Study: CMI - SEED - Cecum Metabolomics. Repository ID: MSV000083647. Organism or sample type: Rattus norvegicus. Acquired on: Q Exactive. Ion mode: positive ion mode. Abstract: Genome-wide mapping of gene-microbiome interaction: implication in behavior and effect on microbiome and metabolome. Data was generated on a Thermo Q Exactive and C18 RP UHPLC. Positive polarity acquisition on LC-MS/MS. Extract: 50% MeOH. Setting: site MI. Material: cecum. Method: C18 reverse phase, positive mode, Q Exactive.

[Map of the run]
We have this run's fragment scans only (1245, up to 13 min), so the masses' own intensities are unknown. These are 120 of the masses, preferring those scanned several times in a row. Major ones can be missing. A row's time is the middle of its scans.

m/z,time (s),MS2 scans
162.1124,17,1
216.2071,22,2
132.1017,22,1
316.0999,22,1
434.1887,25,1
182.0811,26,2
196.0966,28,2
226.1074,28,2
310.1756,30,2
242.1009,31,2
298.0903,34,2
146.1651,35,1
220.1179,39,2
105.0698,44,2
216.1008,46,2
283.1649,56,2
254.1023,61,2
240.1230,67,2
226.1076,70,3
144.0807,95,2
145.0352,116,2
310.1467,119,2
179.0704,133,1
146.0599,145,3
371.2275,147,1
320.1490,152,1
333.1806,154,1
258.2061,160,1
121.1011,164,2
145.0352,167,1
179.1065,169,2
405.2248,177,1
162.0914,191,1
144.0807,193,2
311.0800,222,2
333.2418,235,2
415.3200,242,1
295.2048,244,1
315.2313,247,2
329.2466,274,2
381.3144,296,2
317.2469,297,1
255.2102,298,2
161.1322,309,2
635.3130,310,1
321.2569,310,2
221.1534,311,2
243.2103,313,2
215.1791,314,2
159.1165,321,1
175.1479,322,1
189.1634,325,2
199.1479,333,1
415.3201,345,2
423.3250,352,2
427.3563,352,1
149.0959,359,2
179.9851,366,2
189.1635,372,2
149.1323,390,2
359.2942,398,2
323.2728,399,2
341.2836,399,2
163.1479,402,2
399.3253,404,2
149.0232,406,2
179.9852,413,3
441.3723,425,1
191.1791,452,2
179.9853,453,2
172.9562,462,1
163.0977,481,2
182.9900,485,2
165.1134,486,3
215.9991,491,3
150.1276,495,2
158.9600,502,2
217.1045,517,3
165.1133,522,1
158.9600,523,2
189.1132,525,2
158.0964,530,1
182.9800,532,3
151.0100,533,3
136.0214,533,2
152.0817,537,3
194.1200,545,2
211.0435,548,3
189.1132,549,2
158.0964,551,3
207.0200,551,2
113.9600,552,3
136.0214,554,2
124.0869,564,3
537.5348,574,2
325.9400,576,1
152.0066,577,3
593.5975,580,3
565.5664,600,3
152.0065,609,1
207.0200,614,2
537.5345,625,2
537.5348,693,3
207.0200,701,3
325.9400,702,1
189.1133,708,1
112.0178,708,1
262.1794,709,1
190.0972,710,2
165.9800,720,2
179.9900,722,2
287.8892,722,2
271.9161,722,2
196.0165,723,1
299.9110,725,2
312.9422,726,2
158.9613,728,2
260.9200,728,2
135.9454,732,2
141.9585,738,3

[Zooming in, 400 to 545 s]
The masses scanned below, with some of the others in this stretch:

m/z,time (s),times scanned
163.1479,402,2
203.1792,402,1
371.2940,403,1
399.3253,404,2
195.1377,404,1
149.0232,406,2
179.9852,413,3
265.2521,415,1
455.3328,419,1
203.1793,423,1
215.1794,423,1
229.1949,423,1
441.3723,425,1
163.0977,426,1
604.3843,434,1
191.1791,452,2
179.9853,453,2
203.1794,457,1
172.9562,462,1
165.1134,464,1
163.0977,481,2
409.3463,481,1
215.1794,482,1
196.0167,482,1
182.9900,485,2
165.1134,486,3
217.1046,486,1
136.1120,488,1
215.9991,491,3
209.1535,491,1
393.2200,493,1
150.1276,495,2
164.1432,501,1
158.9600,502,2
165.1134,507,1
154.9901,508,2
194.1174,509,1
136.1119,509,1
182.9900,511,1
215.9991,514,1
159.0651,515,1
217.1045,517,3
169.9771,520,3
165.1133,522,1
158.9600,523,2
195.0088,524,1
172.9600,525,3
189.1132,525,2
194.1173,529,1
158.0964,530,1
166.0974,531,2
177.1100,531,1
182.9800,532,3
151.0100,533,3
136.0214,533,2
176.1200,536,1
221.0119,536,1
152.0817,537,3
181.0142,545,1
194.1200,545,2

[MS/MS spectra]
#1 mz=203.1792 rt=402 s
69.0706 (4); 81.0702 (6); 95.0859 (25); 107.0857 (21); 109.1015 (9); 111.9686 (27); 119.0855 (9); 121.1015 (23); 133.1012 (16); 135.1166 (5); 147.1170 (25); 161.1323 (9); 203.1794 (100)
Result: Fragment formulas: 147.1170 C11H15+, 121.1015 C9H13+, 95.0859 C7H11+. Ion formula C15H23+; adduct and structure open.

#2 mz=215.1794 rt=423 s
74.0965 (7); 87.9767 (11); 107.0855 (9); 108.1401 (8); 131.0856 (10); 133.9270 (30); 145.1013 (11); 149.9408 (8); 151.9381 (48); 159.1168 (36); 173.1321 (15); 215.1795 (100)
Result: Tentative composition C16H23+. This ion alone may not settle the call.

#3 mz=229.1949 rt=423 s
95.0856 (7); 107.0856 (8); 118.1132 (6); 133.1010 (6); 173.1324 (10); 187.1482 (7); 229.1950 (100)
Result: Peaks explained: 187.1482 C14H19+, 173.1324 C13H17+, 133.1010 C10H13+, 107.0856 C8H11+, 95.0856 C7H11+. Ion formula C17H25+; adduct and structure open.

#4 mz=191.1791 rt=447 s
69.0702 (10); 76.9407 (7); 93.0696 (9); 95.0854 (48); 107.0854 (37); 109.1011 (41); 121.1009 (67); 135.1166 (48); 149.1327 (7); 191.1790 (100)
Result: Ion formula C14H23+; adduct and structure open.

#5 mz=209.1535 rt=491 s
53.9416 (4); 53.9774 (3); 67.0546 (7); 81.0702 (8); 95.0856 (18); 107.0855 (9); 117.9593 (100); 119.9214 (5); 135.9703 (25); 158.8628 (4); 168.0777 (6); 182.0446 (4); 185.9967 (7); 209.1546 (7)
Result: Peaks explained: 107.0855 C8H11+, 95.0856 C7H11+, 81.0702 C6H9+, 67.0546 C5H7+. Tentative composition C13H21O2+. Much of the strong signal is not assigned to this ion.

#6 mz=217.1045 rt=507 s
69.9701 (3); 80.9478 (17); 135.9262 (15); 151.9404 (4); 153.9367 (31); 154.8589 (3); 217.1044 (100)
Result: Likely inorganic or metal-containing ion.

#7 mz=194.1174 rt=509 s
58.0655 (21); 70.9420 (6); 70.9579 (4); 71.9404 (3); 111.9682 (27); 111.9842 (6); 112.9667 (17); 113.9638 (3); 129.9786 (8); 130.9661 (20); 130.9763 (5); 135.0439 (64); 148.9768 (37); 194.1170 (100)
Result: Peaks explained: 135.0439 C8H7O2+, 58.0655 C3H8N+. C11H16NO2+; most likely C11H16NO2 as [M]+. No structure assigned.

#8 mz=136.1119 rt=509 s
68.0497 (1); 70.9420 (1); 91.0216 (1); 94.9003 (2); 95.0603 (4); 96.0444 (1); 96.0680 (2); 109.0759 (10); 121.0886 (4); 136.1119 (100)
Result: Ion formula C9H14N+; adduct and structure open.

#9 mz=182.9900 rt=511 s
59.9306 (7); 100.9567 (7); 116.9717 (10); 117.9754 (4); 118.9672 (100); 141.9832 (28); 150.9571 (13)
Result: Likely inorganic or metal-containing ion.

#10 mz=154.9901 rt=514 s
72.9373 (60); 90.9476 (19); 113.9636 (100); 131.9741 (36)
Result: Likely inorganic or metal-containing ion.

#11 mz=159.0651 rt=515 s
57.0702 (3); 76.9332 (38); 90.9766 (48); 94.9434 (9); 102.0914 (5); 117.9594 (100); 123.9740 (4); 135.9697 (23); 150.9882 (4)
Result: Likely inorganic or metal-containing ion.

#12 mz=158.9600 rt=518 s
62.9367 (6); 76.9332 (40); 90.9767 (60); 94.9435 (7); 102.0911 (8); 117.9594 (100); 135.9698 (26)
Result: Likely inorganic or metal-containing ion.

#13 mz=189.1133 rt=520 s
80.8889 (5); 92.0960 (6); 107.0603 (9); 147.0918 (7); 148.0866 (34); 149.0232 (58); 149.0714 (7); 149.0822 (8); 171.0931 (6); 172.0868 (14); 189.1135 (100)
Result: Peaks explained: 172.0868 C10H10N3+, 149.0822 C7H9N4+, 148.0866 C8H10N3+, 147.0918 C9H11N2+, 107.0603 C6H7N2+. Ion formula C10H13N4+; adduct and structure open.

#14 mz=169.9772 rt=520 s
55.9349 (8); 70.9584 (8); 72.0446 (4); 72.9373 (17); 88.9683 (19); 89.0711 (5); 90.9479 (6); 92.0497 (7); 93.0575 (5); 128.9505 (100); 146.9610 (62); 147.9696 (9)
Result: Likely inorganic or metal-containing ion.

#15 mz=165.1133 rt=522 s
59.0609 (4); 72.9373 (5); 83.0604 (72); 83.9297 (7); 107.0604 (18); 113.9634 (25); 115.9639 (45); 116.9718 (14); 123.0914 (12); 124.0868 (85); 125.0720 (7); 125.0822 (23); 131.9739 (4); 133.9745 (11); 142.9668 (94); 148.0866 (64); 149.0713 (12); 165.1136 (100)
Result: Tentative composition C8H13N4+.

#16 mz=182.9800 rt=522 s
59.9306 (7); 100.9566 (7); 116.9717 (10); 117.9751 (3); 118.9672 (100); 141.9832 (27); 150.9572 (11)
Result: Likely inorganic or metal-containing ion.

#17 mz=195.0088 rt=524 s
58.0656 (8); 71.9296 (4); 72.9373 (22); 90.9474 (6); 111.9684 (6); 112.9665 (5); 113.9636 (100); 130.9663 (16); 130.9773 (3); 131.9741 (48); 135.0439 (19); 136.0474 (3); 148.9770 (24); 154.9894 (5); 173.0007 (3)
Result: Likely inorganic or metal-containing ion.

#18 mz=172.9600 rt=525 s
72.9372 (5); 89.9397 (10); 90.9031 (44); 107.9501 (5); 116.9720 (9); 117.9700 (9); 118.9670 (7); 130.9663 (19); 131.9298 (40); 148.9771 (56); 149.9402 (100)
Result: Likely inorganic or metal-containing ion.

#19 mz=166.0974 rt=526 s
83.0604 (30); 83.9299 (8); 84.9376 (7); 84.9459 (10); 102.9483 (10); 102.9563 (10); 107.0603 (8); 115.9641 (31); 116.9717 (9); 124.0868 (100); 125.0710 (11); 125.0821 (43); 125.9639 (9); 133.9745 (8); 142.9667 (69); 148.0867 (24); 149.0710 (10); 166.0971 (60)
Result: C8H12N3O+; most likely C8H11N3O as [M+H]+. No structure assigned.

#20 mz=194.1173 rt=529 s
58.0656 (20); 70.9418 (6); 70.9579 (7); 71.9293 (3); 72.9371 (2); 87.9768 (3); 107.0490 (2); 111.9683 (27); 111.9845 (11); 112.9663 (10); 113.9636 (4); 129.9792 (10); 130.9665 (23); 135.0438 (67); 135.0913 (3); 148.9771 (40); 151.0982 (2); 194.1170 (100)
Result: Fragment formulas: 135.0438 C8H7O2+, 58.0656 C3H8N+. C11H16NO2+; most likely C11H16NO2 as [M]+. No structure assigned.

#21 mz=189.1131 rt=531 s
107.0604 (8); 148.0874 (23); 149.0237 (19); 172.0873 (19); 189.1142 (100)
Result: Peaks explained: 172.0873 C10H10N3+, 148.0874 C8H10N3+, 107.0604 C6H7N2+. Ion formula C10H13N4+; adduct and structure open.

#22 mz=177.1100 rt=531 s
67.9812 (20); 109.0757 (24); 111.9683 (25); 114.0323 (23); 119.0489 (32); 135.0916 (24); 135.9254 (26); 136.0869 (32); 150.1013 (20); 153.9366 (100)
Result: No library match. No formula scored well. Fragments with one fitting formula: 109.0757 C6H9N2+.

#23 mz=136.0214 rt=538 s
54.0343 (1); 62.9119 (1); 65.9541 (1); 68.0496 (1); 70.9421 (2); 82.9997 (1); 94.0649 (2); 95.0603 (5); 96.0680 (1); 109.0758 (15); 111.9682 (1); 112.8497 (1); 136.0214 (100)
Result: Tentative composition C7H6NS+. This scan alone may not settle the call.

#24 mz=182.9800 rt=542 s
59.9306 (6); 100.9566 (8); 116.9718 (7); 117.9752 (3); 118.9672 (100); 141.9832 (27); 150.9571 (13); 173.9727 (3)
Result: Likely inorganic or metal-containing ion.

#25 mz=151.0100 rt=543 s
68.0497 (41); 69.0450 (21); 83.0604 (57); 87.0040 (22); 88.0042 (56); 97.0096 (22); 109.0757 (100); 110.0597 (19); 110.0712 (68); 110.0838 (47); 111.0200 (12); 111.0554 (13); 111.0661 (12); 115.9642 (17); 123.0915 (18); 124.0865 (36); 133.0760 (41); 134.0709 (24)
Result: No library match. No formula scored well.

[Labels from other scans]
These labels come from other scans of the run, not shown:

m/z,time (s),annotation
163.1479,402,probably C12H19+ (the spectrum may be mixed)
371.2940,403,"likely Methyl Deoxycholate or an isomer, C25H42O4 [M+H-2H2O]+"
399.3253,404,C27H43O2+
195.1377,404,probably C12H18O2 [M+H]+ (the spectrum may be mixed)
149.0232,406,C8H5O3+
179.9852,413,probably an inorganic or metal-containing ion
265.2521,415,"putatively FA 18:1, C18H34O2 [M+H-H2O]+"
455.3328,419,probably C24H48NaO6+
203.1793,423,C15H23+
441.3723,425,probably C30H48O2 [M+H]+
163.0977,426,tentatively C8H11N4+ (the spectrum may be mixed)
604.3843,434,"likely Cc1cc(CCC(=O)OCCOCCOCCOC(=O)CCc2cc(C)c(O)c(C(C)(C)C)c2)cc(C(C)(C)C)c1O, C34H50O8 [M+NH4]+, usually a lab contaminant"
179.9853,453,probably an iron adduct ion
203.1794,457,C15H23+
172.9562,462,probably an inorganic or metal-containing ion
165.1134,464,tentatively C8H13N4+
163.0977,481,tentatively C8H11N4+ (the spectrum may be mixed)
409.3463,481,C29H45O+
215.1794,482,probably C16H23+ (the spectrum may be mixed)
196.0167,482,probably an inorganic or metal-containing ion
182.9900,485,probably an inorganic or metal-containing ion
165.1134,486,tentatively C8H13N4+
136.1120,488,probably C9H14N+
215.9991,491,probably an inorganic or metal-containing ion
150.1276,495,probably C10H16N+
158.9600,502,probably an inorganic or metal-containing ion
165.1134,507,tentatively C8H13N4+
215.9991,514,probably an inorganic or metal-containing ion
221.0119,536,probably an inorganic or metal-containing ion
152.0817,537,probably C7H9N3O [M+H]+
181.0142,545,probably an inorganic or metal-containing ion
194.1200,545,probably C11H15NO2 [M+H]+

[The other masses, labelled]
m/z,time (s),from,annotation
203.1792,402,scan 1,C15H23+
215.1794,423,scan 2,tentatively C16H23+
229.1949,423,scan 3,C17H25+
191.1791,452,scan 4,C14H23+
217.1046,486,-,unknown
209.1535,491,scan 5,tentatively C13H21O2+ (the spectrum may be mixed)
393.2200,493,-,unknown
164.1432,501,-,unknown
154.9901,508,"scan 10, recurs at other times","probably an inorganic or metal-containing ion (perhaps background, or a peak's tail)"
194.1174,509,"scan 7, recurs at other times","probably C11H16NO2 [M]+ (perhaps background, or a peak's tail)"
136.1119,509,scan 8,probably C9H14N+
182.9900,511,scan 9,probably an inorganic or metal-containing ion
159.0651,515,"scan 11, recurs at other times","probably an inorganic or metal-containing ion (perhaps background, or a peak's tail)"
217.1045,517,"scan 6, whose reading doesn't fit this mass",unknown
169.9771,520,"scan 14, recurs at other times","probably an inorganic or metal-containing ion (perhaps background, or a peak's tail)"
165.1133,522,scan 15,tentatively C8H13N4+
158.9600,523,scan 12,probably an inorganic or metal-containing ion
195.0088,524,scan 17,probably an inorganic or metal-containing ion
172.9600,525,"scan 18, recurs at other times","probably an inorganic or metal-containing ion (perhaps background, or a peak's tail)"
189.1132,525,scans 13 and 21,probably C10H13N4+
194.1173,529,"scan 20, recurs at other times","probably C11H16NO2 [M]+ (perhaps background, or a peak's tail)"
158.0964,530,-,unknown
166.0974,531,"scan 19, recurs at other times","probably C8H11N3O [M+H]+ (perhaps background, or a peak's tail)"
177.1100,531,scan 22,unknown
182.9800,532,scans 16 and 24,probably an inorganic or metal-containing ion
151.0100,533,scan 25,unknown
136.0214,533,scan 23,tentatively C7H6NS+
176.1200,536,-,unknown